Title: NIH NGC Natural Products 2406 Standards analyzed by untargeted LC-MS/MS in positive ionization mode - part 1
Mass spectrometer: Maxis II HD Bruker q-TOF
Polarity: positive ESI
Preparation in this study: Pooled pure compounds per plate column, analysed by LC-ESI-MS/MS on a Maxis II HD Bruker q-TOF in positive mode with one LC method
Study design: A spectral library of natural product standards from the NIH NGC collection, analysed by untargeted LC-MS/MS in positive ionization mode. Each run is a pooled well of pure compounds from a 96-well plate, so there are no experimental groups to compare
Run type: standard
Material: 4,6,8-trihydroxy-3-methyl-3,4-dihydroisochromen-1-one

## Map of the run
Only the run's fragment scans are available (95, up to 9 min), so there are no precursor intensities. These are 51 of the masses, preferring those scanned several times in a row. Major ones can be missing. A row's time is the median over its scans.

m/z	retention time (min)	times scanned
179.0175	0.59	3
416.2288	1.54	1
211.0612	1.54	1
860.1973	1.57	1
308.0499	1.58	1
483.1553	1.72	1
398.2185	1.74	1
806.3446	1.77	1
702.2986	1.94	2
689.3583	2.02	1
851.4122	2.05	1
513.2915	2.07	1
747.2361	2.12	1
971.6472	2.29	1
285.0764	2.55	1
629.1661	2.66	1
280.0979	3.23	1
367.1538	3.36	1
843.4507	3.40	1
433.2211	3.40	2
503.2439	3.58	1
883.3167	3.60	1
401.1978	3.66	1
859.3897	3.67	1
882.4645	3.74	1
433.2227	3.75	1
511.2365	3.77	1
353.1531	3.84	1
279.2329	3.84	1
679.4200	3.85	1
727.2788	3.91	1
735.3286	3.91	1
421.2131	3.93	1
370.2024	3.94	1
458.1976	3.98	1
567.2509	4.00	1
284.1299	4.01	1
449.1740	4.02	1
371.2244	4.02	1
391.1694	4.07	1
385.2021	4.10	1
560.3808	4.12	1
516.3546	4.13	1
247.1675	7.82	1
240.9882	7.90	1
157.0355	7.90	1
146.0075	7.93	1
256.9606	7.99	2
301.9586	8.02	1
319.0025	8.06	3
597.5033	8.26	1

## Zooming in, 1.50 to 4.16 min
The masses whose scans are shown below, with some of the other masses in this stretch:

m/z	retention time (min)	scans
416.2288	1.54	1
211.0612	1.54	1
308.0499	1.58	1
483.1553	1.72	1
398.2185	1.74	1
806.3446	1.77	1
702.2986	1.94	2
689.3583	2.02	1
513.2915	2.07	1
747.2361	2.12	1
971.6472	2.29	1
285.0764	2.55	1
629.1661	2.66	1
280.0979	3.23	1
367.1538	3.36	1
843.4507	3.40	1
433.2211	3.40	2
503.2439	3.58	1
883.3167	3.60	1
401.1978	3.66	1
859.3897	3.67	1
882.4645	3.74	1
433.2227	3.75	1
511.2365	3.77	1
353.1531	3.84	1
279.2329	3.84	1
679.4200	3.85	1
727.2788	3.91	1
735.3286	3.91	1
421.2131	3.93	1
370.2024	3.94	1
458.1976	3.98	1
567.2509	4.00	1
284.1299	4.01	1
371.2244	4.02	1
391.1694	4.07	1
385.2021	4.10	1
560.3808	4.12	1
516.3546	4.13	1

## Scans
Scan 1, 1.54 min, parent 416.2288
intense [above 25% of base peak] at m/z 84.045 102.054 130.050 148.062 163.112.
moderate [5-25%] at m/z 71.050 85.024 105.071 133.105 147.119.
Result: Ion formula probably C20H34NO8+. Confidence 0.54.
Peak formulas, by exact mass: 71.050 C4H7O+; 84.045 C4H6NO+; 102.054 C4H8NO2+; 105.071 C8H9+; 130.050 C5H8NO3+; 148.062 C5H10NO4+; 163.112 C11H15O+

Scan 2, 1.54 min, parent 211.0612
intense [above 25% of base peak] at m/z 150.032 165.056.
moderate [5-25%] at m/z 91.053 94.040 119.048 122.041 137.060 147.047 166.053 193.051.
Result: Ion C10H11O5+, likely [M+H]+ of C10H10O5; structure open. Confidence 0.98. Likely class: Benzene and substituted derivatives.
Peak formulas, by exact mass: 91.053 C7H7+; 119.048 C8H7O+ (loss of C2H4O4); 137.060 C8H9O2+ (loss of C2H2O3); 165.056 C9H9O3+ (loss of CH2O2); 193.051 C10H9O4+ (loss of H2O)

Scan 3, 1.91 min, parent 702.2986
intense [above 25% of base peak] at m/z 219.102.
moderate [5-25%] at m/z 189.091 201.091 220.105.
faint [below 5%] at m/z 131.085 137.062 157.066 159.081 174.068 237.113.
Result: Tentatively COc1cc(C2c3cc(O)c(OC)cc3CC(CO)C2COC2OC(CO)C(O)C(O)C2OC2OC(CO)C(O)C(O)C2O)ccc1O or a related isomer (C32H44O16, [M+NH4]+). Confidence 0.53. Likely class: Lignan glycosides.
Possible structures for C32H44O16 [M+NH4]+ (probability): COc1cc(C2c3cc(O)c(OC)cc3CC(CO)C2COC2OC(CO)C(O)C(O)C2OC2OC(CO)C(O)C(O)C2O)ccc1O: 0.13; Clemastanin B, COc1cc(CC2COC(c3ccc(OC4OC(CO)C(O)C(O)C4O)c(OC)c3)C2CO)ccc1OC1OC(CO)C(O)C(O)C1O: 0.08; none of these: 0.79
Peak formulas, by exact mass: 157.066 C11H9O+; 189.091 C12H13O2+; 201.091 C13H13O2+; 219.102 C13H15O3+; 237.113 C13H17O4+

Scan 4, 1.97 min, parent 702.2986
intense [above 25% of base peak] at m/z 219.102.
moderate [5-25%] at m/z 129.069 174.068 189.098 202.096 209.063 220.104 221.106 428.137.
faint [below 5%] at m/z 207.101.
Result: Ion C32H48NO16+, likely [M+NH4]+ of C32H44O16; structure open. Confidence 0.94. Likely class: Lignan glycosides.
Peak formulas, by exact mass: 129.069 C10H9+; 207.101 C12H15O3+; 219.102 C13H15O3+; 428.137 C15H26NO13+

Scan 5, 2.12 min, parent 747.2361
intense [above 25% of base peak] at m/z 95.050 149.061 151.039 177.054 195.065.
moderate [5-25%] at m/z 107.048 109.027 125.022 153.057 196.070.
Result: Ion formula probably C32H43O20+. Confidence 0.70.
Peak formulas, by exact mass: 95.050 C6H7O+; 107.048 C7H7O+; 109.027 C6H5O2+; 125.022 C6H5O3+; 149.061 C9H9O2+; 151.039 C8H7O3+; 177.054 C10H9O3+; 195.065 C10H11O4+

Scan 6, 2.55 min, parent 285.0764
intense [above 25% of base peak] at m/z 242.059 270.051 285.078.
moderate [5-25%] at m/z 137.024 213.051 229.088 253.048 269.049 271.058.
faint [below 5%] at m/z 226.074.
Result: Ion C16H13O5+, likely [M+H]+ of C16H12O5; structure open. Confidence 0.90. Likely class: Flavonoids.
Possible structures for C16H12O5 [M+H]+ (probability): Prunetin, COc1cc(O)c2c(=O)c(-c3ccc(O)cc3)coc2c1: 0.11; biochanin A, COc1ccc(-c2coc3cc(O)cc(O)c3c2=O)cc1: 0.08; Acacetin, COc1ccc(-c2cc(=O)c3c(O)cc(O)cc3o2)cc1: 0.04; Genkwanin, COc1cc(O)c2c(=O)cc(-c3ccc(O)cc3)oc2c1: 0.03; none of these: 0.74
Peak formulas, by exact mass: 137.024 C7H5O3+; 229.088 C14H13O3+ (loss of C2O2); 253.048 C15H9O4+ (loss of CH4O); 271.058 C15H11O5+ (loss of CH2); 285.078 C16H13O5+ precursor

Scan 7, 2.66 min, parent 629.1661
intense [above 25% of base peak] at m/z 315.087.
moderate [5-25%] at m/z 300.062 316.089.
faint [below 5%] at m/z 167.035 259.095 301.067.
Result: Tentatively Flavone + 2O + 2MeO, COc1c(-c2ccccc2)oc2c(OC)c(O)cc(O)c2c1=O or a related isomer (C17H14O6, [2M+H]+). Another ion of the same compound would help confirm this. Confidence 0.54.
Peak formulas, by exact mass: 315.087 C17H15O6+

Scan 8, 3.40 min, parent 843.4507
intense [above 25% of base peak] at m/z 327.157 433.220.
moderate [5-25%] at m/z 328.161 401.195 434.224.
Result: Ion formula probably C44H68NaO14+. Confidence 0.76.

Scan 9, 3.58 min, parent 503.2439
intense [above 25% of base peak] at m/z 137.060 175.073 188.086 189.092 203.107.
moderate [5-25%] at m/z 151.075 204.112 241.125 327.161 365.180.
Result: Ion formula probably C31H35O6+. Confidence 0.59.
Peak formulas, by exact mass: 137.060 C8H9O2+; 151.075 C9H11O2+; 175.073 C11H11O2+; 189.092 C12H13O2+; 203.107 C13H15O2+; 241.125 C16H17O2+; 327.161 C20H23O4+

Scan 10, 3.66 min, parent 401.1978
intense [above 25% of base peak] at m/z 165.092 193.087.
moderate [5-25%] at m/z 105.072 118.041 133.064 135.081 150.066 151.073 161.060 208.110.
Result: [M+H-H2O]+ of C23H30O7; best candidate, uncertain: C=CCc1cc(OC)c(OC(C)C(O)c2cc(OC)c(OC)c(OC)c2)c(OC)c1. Confidence 0.69. Likely class: Lignan glycosides.
Possible structures for C23H30O7 [M+H-H2O]+ (probability): C=CCc1cc(OC)c(OC(C)C(O)c2cc(OC)c(OC)c(OC)c2)c(OC)c1: 0.69; none of these: 0.31
Peak formulas, by exact mass: 105.072 C8H9+; 133.064 C9H9O+; 135.081 C9H11O+; 161.060 C10H9O2+; 165.092 C10H13O2+; 193.087 C11H13O3+

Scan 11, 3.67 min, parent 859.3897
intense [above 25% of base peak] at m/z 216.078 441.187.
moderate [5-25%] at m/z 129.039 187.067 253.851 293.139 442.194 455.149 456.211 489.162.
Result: Appears at about the same time as scan 10, and the two masses fit one molecule, C23H30O7, as [M+H-H2O]+ there and [2M+Na]+ here. The ion is then C46H60NaO14+.

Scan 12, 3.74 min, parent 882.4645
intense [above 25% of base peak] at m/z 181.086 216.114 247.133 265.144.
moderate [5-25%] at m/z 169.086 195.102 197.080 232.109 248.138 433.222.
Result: [2M+NH4]+ of C24H32O7, probably 3,4-dimethyl-2,5-bis(3,4,5-trimethoxyphenyl)oxolane, COc1cc(C2OC(c3cc(OC)c(OC)c(OC)c3)C(C)C2C)cc(OC)c1OC. Another ion of the same compound would help confirm this. Confidence 0.74.
Peak formulas, by exact mass: 169.086 C9H13O3+ (piece *c1cc(OC)c(OC)c(OC)c1); 181.086 C10H13O3+; 195.102 C11H15O3+; 197.080 C10H13O4+; 247.133 C15H19O3+; 265.144 C15H21O4+ (piece *C1OC(c2cc(OC)c(OC)c(OC)c2)C(C)C1C); 433.222 C24H33O7+

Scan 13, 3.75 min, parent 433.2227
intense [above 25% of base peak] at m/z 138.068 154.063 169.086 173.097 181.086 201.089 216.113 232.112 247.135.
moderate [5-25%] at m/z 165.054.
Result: Elutes with scan 12, and together they fit one molecule, C24H32O7, as [2M+NH4]+ there and [M+H]+ here. [M+H]+ of C24H32O7, probably 3,4-dimethyl-2,5-bis(3,4,5-trimethoxyphenyl)oxolane, COc1cc(C2OC(c3cc(OC)c(OC)c(OC)c3)C(C)C2C)cc(OC)c1OC. Confidence 0.80.
Possible structures for C24H32O7 [M+H]+ (probability): 3,4-dimethyl-2,5-bis(3,4,5-trimethoxyphenyl)oxolane, COc1cc(C2OC(c3cc(OC)c(OC)c(OC)c3)C(C)C2C)cc(OC)c1OC: 0.80; none of these: 0.20
Peak formulas, by exact mass: 165.054 C9H9O3+; 169.086 C9H13O3+ (piece *c1cc(OC)c(OC)c(OC)c1); 173.097 C12H13O+; 181.086 C10H13O3+; 201.089 C13H13O2+; 247.135 C15H19O3+

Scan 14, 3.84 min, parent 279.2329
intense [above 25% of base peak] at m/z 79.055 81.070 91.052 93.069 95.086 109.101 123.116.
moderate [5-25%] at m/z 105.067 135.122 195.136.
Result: Probably FA 18:3, C18H30O2, as [M+H]+. Confidence 0.80.
Peak formulas, by exact mass: 79.055 C6H7+; 81.070 C6H9+; 93.069 C7H9+; 95.086 C7H11+; 109.101 C8H13+; 123.116 C9H15+; 195.136 C12H19O2+ (loss of C6H12)

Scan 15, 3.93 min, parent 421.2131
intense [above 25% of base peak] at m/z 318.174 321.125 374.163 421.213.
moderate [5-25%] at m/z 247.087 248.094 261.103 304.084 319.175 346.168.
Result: Reads as metal adduct ion. Confidence 0.53.

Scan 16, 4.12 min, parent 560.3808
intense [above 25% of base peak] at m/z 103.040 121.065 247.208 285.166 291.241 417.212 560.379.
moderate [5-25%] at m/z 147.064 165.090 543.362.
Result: Composition C29H54NO9+; not identified further. Confidence 0.97.
Peak formulas, by exact mass: 103.040 C4H7O3+; 121.065 C8H9O+; 147.064 C6H11O4+; 165.090 C10H13O2+; 247.208 C17H27O+; 285.166 C22H21+; 417.212 C20H33O9+; 560.379 C29H54NO9+ precursor

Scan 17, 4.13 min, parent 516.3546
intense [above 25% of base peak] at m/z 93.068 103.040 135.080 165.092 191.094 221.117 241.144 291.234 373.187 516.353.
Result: Composition C27H50NO8+; not identified further. Confidence 0.98.
Peak formulas, by exact mass: 93.068 C7H9+; 103.040 C4H7O3+; 135.080 C9H11O+; 165.092 C10H13O2+; 221.117 C13H17O3+; 241.144 C13H21O4+; 291.234 C19H31O2+; 373.187 C18H29O8+; 516.353 C27H50NO8+ precursor

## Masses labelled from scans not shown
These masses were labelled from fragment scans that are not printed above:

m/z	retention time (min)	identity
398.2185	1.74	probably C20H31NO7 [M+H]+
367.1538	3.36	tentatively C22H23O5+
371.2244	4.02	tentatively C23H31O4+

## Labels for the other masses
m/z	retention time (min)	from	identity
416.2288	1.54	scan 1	tentatively C20H34NO8+
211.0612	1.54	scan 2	probably C10H10O5 [M+H]+
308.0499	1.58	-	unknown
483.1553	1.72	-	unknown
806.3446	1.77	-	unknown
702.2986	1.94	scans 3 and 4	tentatively COc1cc(C2c3cc(O)c(OC)cc3CC(CO)C2COC2OC(CO)C(O)C(O)C2OC2OC(CO)C(O)C(O)C2O)ccc1O or an isomer, C32H44O16 [M+NH4]+
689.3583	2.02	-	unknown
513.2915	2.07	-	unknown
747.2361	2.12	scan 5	tentatively C32H43O20+
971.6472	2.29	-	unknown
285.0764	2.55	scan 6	probably C16H12O5 [M+H]+
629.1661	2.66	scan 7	tentatively Flavone + 2O + 2MeO or an isomer, C17H14O6 [2M+H]+
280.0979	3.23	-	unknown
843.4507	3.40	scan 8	tentatively C44H68NaO14+
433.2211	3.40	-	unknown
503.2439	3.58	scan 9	tentatively C31H35O6+
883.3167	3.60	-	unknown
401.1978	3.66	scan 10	tentatively C=CCc1cc(OC)c(OC(C)C(O)c2cc(OC)c(OC)c(OC)c2)c(OC)c1, C23H30O7 [M+H-H2O]+
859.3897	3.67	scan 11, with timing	probably [2M+Na]+ of the molecule that gives 401.1978 (C23H30O7)
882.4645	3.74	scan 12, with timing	probably [2M+NH4]+ of the molecule that gives 433.2227 (C24H32O7)
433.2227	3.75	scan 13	likely 3,4-dimethyl-2,5-bis(3,4,5-trimethoxyphenyl)oxolane, C24H32O7 [M+H]+
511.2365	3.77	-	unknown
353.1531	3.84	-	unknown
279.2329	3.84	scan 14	likely FA 18:3, C18H30O2 [M+H]+
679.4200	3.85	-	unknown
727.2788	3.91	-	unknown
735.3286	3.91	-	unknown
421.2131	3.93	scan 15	probably a metal adduct ion
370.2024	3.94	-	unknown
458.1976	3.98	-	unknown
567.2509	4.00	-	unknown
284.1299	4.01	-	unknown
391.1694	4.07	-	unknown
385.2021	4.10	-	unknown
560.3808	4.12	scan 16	C29H54NO9+
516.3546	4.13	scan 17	C27H50NO8+

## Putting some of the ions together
- At 3.66 min, 2 masses probably come from one molecule, tentatively C=CCc1cc(OC)c(OC(C)C(O)c2cc(OC)c(OC)c(OC)c2)c(OC)c1 (C23H30O7): 401.1978 [M+H-H2O]+ and 859.3897 [2M+Na]+.
- At 3.75 min, 2 masses probably come from one molecule, likely 3,4-dimethyl-2,5-bis(3,4,5-trimethoxyphenyl)oxolane (C24H32O7): 433.2227 [M+H]+ and 882.4645 [2M+NH4]+.